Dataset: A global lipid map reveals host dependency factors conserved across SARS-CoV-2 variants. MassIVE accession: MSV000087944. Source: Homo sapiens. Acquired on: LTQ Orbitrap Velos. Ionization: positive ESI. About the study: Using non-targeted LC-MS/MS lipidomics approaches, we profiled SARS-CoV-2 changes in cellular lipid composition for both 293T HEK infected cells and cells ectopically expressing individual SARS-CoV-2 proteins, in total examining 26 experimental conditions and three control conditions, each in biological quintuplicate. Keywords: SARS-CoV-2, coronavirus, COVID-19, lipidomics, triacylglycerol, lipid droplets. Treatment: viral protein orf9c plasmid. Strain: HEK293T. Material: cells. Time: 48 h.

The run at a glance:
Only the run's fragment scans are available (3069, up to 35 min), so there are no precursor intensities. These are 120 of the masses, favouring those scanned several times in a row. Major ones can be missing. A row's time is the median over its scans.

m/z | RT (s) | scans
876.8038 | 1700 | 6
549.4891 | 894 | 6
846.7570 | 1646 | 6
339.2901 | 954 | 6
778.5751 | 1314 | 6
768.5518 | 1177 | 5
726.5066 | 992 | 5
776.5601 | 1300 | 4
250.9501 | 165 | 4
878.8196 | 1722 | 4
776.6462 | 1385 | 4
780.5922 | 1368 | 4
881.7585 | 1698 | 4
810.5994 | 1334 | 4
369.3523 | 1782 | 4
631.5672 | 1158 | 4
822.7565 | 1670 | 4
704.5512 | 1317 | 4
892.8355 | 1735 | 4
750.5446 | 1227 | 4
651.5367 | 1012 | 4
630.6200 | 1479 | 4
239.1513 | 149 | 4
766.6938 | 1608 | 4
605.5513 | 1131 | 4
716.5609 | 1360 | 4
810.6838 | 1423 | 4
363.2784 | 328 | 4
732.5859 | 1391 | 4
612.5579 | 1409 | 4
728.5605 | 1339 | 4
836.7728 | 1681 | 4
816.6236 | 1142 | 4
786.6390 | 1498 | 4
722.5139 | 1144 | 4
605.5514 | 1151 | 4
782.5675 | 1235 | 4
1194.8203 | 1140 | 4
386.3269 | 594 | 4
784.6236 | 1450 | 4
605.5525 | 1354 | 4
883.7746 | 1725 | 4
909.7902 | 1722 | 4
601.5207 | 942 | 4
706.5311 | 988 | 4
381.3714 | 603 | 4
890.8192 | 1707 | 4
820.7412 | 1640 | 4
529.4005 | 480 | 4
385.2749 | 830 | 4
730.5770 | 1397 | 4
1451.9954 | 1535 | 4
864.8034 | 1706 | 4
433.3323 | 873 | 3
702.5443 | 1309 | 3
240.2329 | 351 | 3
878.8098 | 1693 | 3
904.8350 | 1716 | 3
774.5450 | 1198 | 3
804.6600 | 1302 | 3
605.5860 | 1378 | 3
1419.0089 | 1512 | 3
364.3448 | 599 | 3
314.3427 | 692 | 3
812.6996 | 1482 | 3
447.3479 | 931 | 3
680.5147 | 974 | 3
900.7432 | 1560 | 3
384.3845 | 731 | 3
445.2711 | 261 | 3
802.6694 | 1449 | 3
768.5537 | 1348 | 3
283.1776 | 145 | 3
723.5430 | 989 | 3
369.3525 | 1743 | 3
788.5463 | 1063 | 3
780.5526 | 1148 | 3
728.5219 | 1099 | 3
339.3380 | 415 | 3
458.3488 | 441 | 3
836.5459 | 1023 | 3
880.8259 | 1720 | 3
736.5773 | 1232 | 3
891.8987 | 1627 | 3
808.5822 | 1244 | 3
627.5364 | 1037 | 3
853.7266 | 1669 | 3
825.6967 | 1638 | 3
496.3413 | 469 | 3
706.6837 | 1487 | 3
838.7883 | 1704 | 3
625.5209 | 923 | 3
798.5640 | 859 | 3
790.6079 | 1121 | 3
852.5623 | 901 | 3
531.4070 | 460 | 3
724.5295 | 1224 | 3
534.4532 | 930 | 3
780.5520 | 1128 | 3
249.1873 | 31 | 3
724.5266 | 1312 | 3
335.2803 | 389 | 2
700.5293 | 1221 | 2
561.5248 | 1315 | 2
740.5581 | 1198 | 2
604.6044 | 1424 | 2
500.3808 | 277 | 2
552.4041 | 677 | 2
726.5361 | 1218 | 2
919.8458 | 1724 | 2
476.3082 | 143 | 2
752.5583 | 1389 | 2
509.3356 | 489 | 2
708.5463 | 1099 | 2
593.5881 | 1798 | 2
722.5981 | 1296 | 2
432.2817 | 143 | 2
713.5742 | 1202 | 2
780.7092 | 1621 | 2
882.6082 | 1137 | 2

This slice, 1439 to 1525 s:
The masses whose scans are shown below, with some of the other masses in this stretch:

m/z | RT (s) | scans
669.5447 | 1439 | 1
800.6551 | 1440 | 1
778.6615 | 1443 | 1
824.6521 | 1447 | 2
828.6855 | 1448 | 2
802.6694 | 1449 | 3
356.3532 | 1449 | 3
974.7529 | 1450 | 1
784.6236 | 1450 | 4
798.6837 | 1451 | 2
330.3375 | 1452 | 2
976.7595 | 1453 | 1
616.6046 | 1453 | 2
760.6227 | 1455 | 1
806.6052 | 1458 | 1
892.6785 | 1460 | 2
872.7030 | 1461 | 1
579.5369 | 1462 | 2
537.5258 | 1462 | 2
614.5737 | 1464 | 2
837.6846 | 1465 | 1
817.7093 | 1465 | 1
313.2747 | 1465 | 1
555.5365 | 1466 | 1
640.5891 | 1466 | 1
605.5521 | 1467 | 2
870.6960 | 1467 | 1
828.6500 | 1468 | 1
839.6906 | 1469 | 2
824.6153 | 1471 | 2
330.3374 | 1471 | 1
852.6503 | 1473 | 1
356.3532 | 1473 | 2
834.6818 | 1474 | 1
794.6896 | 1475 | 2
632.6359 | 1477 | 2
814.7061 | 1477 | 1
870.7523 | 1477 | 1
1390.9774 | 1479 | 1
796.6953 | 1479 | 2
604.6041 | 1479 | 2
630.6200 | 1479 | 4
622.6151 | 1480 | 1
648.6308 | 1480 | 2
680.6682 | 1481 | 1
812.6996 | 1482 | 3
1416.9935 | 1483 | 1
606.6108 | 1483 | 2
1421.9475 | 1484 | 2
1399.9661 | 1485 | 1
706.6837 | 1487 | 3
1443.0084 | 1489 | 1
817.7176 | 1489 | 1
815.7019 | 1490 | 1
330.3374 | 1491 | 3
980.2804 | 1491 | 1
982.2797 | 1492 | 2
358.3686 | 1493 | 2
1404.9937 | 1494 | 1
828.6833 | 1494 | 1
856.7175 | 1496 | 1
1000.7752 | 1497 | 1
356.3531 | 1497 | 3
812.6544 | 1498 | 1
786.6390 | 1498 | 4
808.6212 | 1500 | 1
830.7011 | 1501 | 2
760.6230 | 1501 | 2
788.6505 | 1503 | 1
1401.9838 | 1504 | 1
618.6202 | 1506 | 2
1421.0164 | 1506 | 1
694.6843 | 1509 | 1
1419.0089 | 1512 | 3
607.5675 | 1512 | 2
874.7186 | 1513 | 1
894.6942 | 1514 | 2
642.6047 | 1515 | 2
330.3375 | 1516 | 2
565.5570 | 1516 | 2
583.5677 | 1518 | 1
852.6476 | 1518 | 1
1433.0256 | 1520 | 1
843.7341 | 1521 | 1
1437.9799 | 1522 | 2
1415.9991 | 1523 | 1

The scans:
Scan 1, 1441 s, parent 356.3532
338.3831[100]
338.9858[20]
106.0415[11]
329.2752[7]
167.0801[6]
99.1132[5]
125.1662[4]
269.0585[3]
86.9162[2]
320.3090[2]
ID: Ion formula probably C22H46NO2+. Some main peaks are unassigned, so the spectrum may be mixed.

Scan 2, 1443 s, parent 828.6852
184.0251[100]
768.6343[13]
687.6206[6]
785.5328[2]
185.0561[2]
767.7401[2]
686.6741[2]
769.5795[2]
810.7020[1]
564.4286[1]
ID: Ion formula probably C48H95NO7P+. A better scan would help confirm this.

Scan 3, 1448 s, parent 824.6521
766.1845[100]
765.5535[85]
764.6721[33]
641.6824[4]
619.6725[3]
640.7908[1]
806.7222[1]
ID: Ion formula probably C46H92NNaO7P+. This ion alone may not settle the call. Some main peaks are unassigned, so the spectrum may be mixed.

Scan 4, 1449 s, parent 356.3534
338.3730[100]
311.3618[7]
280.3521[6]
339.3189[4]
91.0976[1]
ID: Ion formula C22H46NO2+; adduct and structure open. Some main peaks are unassigned, so the spectrum may be mixed.

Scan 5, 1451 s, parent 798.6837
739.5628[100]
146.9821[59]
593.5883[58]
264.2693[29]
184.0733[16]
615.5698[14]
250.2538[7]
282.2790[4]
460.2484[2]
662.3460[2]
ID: Ion formula probably C47H92NO8+. A better scan would help confirm this.

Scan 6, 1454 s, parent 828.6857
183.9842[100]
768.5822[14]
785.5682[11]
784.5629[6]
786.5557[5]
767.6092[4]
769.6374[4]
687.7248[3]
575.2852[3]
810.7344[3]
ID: Ion formula probably C48H95NO7P+. A better scan would help confirm this.

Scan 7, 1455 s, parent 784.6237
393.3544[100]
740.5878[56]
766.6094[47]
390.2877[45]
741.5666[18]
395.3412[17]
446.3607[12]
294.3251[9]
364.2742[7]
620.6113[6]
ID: Ion formula probably C45H87NO7P+. A better scan would help confirm this.

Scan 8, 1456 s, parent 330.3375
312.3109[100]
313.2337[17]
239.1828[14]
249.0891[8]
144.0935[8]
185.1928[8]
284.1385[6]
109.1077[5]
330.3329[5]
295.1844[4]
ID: Ion formula probably C20H44NO2+. A better scan would help confirm this. Some main peaks are unassigned, so the spectrum may be mixed.

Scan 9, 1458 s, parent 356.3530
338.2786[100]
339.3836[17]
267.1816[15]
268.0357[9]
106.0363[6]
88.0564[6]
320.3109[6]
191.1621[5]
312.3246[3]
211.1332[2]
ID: Ion formula C22H46NO2+; adduct and structure open. Some main peaks are unassigned, so the spectrum may be mixed.

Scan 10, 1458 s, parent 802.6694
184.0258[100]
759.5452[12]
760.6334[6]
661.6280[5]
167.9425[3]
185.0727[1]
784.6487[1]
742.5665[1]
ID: Ion formula C46H93NO7P+; adduct and structure open. A better scan would help confirm this.

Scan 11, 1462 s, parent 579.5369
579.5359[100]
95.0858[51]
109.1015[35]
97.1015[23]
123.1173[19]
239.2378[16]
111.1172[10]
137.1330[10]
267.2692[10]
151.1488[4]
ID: Ion formula probably C37H71O4+.
Peak formulas, by exact mass: 95.0858 C7H11+; 97.1015 C7H13+; 109.1015 C8H13+; 111.1172 C8H15+; 123.1173 C9H15+; 137.1330 C10H17+; 151.1488 C11H19+; 239.2378 C16H31O+; 267.2692 C18H35O+; 579.5359 precursor

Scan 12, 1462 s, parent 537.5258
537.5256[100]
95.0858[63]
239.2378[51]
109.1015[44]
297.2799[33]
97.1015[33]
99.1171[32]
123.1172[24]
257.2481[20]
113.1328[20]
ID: Ranked ion formulas (unconfirmed): C35H69O3+ 0.89. Top candidate: [M+H]+ of C35H68O3. Under C35H69O3+: fragment formulas: 297.2799 C19H37O2+, 257.2481 C16H33O2+, 239.2378 C16H31O+, 123.1172 C9H15+, 113.1328 C8H17+, 109.1015 C8H13+, 99.1171 C7H15+, 97.1015 C7H13+, 95.0858 C7H11+. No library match.

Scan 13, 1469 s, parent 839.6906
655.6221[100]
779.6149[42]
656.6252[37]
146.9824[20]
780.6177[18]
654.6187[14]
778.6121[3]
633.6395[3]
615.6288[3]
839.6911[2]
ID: A weak lead: SM 42:1;O2, C47H95N2O6P, [M+Na]+. What was isolated is the M+2 isotope of that ion.

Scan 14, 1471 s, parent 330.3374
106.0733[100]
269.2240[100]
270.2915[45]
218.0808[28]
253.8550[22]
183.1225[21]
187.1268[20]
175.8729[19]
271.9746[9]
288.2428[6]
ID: Ion formula C20H44NO2+; adduct and structure open. Some main peaks are unassigned, so the spectrum may be mixed.

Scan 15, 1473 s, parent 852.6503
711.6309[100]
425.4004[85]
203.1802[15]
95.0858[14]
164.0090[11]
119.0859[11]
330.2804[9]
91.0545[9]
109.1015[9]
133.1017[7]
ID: Ion formula C49H91NO8P+; adduct and structure open. Class: Glycerophospholipids.
Peak formulas, by exact mass: 91.0545 C7H7+; 95.0858 C7H11+; 109.1015 C8H13+; 119.0859 C9H11+; 133.1017 C10H13+; 203.1802 C15H23+; 330.2804 C22H36NO+; 425.4004 C27H53O3+; 711.6309 C47H83O4+

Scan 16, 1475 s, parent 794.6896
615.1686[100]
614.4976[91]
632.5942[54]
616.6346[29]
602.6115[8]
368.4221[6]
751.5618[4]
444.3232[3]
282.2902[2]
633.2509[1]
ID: Ion formula C48H92NO7+; adduct and structure open. A better scan would help confirm this.

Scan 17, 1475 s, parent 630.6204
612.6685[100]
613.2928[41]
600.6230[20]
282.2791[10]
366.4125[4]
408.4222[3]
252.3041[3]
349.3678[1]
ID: Likely inorganic or metal-containing ion.

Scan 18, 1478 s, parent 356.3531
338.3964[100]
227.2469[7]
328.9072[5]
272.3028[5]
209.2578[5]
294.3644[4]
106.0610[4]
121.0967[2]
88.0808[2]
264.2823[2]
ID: Ion formula probably C22H46NO2+. Some main peaks are unassigned, so the spectrum may be mixed.

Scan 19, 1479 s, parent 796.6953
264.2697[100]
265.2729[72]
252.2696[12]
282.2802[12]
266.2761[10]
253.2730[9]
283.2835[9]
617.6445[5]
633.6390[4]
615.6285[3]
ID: Likely the lipid HexCer 42:1;O2 (C48H93NO8, [M+H-H2O]+). What was isolated is the M+2 isotope of that ion.

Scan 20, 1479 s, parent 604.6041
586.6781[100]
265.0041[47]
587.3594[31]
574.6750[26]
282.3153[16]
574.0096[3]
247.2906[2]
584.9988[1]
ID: Likely inorganic or metal-containing ion.

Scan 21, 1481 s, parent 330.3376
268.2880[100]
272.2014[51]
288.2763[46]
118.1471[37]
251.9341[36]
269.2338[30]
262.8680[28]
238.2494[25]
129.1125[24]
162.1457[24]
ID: Ion formula probably C20H44NO2+. Some main peaks are unassigned, so the spectrum may be mixed.

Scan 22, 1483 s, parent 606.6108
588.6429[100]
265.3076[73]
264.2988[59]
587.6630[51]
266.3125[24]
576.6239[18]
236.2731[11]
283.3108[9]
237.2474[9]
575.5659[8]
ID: Ion formula probably C40H78NO2+. What was isolated is the M+2 isotope of that ion.

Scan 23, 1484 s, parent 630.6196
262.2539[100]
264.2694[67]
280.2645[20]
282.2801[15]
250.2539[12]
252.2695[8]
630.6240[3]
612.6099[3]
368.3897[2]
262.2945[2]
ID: ceramide; Cer 42:2;O2; C42H81NO3; [M+H-H2O]+.
Peak formulas, by exact mass: 250.2539 C17H32N+; 252.2695 C17H34N+; 262.2539 C18H32N+; 264.2694 C18H34N+; 280.2645 C18H34NO+; 282.2801 C18H36NO+; 630.6240 precursor

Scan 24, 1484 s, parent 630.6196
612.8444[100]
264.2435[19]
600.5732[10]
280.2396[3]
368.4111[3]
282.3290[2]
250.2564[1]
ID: Ion formula C42H80NO2+; adduct and structure open. A better scan would help confirm this. Some main peaks are unassigned, so the spectrum may be mixed.

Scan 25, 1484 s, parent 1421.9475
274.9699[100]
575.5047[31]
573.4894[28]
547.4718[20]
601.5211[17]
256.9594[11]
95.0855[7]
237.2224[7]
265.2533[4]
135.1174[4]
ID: A weak lead: CL 68:5, C77H140O17P2, [M+Na]+. This ion alone may not settle the call.
Peak formulas, by exact mass: 95.0855 C7H11+; 237.2224 C16H29O+; 256.9594 C3H8NaO8P2+; 265.2533 C18H33O+; 274.9699 C3H10NaO9P2+

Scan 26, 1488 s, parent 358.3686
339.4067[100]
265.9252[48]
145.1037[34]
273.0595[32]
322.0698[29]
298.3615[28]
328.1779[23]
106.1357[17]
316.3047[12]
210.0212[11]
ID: Ion formula probably C22H48NO2+.

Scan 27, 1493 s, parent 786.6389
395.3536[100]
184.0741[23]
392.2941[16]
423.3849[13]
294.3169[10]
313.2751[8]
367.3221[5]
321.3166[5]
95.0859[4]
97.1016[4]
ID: A weak lead: PE O-40:2, C45H88NO7P, [M+H]+.
Peak formulas, by exact mass: 95.0859 C7H11+; 97.1016 C7H13+; 184.0741 C5H15NO4P+; 294.3169 C20H40N+; 313.2751 C19H37O3+; 321.3166 C22H41O+; 367.3221 C23H43O3+; 392.2941 C20H43NO4P+; 395.3536 C25H47O3+; 423.3849 C27H51O3+

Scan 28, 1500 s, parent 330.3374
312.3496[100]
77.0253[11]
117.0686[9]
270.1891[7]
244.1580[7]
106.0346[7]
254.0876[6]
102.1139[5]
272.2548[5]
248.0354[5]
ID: Ion formula probably C20H44NO2+. Some main peaks are unassigned, so the spectrum may be mixed.

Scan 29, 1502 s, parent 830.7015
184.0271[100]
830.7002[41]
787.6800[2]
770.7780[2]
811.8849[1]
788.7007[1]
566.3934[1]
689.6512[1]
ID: Ion formula probably C48H97NO7P+. A better scan would help confirm this.

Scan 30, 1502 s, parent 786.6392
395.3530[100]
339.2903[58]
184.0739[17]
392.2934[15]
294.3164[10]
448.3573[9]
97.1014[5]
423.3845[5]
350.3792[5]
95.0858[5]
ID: A weak lead: PE O-40:2, C45H88NO7P, [M+H]+.
Peak formulas, by exact mass: 95.0858 C7H11+; 97.1014 C7H13+; 184.0739 C5H15NO4P+; 294.3164 C20H40N+; 339.2903 C21H39O3+; 350.3792 C24H48N+; 392.2934 C20H43NO4P+; 395.3530 C25H47O3+; 423.3845 C27H51O3+; 448.3573 C24H51NO4P+

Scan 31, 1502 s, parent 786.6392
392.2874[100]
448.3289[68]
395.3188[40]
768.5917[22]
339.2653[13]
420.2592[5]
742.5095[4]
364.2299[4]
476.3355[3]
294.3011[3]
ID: Ion formula probably C45H89NO7P+.

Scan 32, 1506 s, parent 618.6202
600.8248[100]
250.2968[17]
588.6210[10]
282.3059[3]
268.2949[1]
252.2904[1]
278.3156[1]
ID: Ion formula C41H80NO2+; adduct and structure open. A better scan would help confirm this. Some main peaks are unassigned, so the spectrum may be mixed.

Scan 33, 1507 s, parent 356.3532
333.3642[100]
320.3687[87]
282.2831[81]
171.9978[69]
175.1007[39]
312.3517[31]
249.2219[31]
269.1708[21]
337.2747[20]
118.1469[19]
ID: Ion formula probably C22H46NO2+. Some main peaks are unassigned, so the spectrum may be mixed.

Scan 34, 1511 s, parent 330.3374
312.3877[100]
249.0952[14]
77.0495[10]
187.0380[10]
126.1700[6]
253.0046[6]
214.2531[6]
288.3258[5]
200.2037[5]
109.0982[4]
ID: Ion formula C20H44NO2+; adduct and structure open. Some main peaks are unassigned, so the spectrum may be mixed.

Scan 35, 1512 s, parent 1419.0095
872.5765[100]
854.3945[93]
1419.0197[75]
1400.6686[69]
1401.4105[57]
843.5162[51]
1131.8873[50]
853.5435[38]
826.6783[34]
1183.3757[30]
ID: Ion formula probably C77H146NO17P2+. Some main peaks are unassigned, so the spectrum may be mixed.

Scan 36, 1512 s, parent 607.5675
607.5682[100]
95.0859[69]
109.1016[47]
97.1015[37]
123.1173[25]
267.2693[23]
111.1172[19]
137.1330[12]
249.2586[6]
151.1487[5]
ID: Ion formula C39H75O4+; adduct and structure open. Class: Glycerolipids.
Peak formulas, by exact mass: 95.0859 C7H11+; 97.1015 C7H13+; 109.1016 C8H13+; 111.1172 C8H15+; 123.1173 C9H15+; 137.1330 C10H17+; 151.1487 C11H19+; 249.2586 C18H33+; 267.2693 C18H35O+; 607.5682 precursor

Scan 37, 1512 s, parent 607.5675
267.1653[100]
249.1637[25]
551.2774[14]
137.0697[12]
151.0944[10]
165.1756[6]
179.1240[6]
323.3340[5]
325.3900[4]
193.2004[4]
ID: Ion formula C39H75O4+; adduct and structure open. A better scan would help confirm this. Some main peaks are unassigned, so the spectrum may be mixed.

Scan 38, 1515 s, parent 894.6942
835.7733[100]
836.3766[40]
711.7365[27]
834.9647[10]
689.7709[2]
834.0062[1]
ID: Ion formula probably C50H98NNaO8P+. This ion alone may not settle the call. Some main peaks are unassigned, so the spectrum may be mixed.

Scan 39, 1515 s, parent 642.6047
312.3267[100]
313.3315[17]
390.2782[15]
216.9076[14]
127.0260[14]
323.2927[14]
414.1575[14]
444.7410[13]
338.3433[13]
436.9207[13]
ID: Ion formula C39H80NO5+; adduct and structure open.

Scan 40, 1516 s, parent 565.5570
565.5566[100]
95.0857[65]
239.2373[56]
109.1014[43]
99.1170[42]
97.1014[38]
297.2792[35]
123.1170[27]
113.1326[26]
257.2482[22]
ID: Ion formula probably C37H73O3+. This ion alone may not settle the call.
Peak formulas, by exact mass: 95.0857 C7H11+; 97.1014 C7H13+; 99.1170 C7H15+; 109.1014 C8H13+; 113.1326 C8H17+; 123.1170 C9H15+; 239.2373 C16H31O+; 257.2482 C16H33O2+; 297.2792 C19H37O2+; 565.5566 precursor

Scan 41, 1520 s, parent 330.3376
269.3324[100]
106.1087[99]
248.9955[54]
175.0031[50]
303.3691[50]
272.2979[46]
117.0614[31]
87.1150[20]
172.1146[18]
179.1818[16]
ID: Ion formula probably C20H44NO2+. Some main peaks are unassigned, so the spectrum may be mixed.

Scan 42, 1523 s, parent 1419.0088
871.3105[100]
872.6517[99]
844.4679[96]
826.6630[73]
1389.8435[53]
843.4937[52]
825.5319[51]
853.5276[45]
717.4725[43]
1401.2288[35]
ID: Ion formula probably C77H146NO17P2+. Some main peaks are unassigned, so the spectrum may be mixed.

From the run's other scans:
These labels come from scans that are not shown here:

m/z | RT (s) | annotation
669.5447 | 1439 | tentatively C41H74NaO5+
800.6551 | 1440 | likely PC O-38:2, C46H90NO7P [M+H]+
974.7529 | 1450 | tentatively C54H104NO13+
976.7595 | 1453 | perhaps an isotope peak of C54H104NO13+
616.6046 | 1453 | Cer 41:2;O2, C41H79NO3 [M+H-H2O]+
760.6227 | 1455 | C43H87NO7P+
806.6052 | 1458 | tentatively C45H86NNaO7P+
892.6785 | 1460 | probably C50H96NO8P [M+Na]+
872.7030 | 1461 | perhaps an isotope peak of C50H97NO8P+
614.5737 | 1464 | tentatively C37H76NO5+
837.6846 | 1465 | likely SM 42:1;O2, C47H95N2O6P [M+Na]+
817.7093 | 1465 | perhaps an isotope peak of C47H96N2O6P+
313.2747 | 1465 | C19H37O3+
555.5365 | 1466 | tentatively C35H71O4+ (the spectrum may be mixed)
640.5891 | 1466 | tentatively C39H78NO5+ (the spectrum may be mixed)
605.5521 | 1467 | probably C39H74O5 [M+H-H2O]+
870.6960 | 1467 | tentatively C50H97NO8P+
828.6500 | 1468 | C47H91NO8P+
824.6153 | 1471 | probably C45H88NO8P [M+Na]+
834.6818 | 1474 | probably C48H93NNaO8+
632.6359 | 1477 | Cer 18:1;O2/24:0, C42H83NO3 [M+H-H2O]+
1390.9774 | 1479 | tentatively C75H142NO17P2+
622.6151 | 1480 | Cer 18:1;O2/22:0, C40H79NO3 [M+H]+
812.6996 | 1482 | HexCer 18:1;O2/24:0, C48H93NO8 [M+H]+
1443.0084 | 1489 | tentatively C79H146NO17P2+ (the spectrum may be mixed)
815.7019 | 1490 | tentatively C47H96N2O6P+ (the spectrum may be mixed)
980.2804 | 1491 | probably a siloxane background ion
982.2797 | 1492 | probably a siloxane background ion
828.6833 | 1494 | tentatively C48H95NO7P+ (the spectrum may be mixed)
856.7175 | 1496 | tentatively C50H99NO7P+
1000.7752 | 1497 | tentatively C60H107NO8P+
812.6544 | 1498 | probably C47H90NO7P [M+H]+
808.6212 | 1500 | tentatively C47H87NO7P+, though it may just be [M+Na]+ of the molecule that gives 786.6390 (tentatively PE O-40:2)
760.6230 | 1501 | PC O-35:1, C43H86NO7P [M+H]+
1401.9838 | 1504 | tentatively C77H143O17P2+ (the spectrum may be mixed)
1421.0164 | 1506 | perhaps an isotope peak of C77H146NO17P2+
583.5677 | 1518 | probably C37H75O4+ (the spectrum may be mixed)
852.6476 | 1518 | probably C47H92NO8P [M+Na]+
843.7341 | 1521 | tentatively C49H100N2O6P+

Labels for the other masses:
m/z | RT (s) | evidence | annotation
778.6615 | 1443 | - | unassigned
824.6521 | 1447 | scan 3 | tentatively C46H92NNaO7P+ (the spectrum may be mixed)
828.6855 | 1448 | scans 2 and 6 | tentatively C48H95NO7P+
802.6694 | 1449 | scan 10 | probably C46H93NO7P+
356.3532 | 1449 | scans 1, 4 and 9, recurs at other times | tentatively C22H46NO2+ (the spectrum may be mixed) (perhaps background, or a peak's tail)
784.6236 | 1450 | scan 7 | tentatively C45H87NO7P+
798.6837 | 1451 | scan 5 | tentatively C47H92NO8+
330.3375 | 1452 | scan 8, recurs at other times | tentatively C20H44NO2+ (the spectrum may be mixed) (perhaps background, or a peak's tail)
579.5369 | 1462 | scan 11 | tentatively C37H71O4+
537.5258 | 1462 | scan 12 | unassigned
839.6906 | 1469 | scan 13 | perhaps an isotope peak of C47H95N2NaO6P+
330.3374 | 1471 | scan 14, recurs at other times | probably C20H44NO2+ (the spectrum may be mixed) (perhaps background, or a peak's tail)
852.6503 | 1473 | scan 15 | C49H91NO8P+
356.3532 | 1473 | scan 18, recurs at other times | tentatively C22H46NO2+ (the spectrum may be mixed) (perhaps background, or a peak's tail)
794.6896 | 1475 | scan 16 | probably C48H92NO7+
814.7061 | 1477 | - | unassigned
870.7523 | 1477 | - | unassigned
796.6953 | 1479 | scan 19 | perhaps an isotope peak of C48H92NO7+
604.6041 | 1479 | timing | probably [M+H-H2O]+ of the molecule that gives 622.6151 (Cer 18:1;O2/22:0)
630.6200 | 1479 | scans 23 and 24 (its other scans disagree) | Cer 42:2;O2, C42H81NO3 [M+H-H2O]+
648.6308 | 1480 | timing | probably [M+H]+ of the molecule that gives 630.6200 (Cer 42:2;O2)
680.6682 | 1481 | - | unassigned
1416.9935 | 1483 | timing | probably [M+NH4]+ of the molecule that gives 1421.9475 (tentatively CL 68:5)
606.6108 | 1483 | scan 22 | perhaps an isotope peak of C40H78NO2+
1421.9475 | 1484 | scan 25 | tentatively CL 68:5, C77H140O17P2 [M+Na]+
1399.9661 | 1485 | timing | probably [M+H]+ of the molecule that gives 1421.9475 (tentatively CL 68:5)
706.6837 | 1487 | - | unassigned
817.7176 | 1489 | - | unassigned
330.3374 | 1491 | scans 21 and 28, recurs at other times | tentatively C20H44NO2+ (the spectrum may be mixed) (perhaps background, or a peak's tail)
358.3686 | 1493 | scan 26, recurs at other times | tentatively C22H48NO2+ (perhaps background, or a peak's tail)
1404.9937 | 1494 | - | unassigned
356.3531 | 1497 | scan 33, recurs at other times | tentatively C22H46NO2+ (the spectrum may be mixed) (perhaps background, or a peak's tail)
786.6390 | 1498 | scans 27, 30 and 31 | tentatively PE O-40:2, C45H88NO7P [M+H]+
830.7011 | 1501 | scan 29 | tentatively C48H97NO7P+
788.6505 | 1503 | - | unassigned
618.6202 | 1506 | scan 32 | probably C41H80NO2+ (the spectrum may be mixed)
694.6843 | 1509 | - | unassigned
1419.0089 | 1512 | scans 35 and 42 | tentatively C77H146NO17P2+ (the spectrum may be mixed)
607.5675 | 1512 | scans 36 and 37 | C39H75O4+
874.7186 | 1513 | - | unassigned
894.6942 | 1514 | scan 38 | tentatively C50H98NNaO8P+ (the spectrum may be mixed)
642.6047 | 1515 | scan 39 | probably C39H80NO5+
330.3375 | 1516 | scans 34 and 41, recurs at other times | probably C20H44NO2+ (the spectrum may be mixed) (perhaps background, or a peak's tail)
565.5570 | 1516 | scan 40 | tentatively C37H73O3+
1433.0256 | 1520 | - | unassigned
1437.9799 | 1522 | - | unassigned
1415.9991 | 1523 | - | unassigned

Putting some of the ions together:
- At 1479 s, 2 masses probably come from one molecule, Cer 42:2;O2 (C42H81NO3): 630.6200 [M+H-H2O]+ and 648.6308 [M+H]+.
- At 1480 s, 2 masses probably come from one molecule, Cer 18:1;O2/22:0 (C40H79NO3): 622.6151 [M+H]+ and 604.6041 [M+H-H2O]+.
- At 1484 s, 3 masses probably come from one molecule, tentatively CL 68:5 (C77H140O17P2): 1421.9475 [M+Na]+, 1399.9661 [M+H]+ and 1416.9935 [M+NH4]+.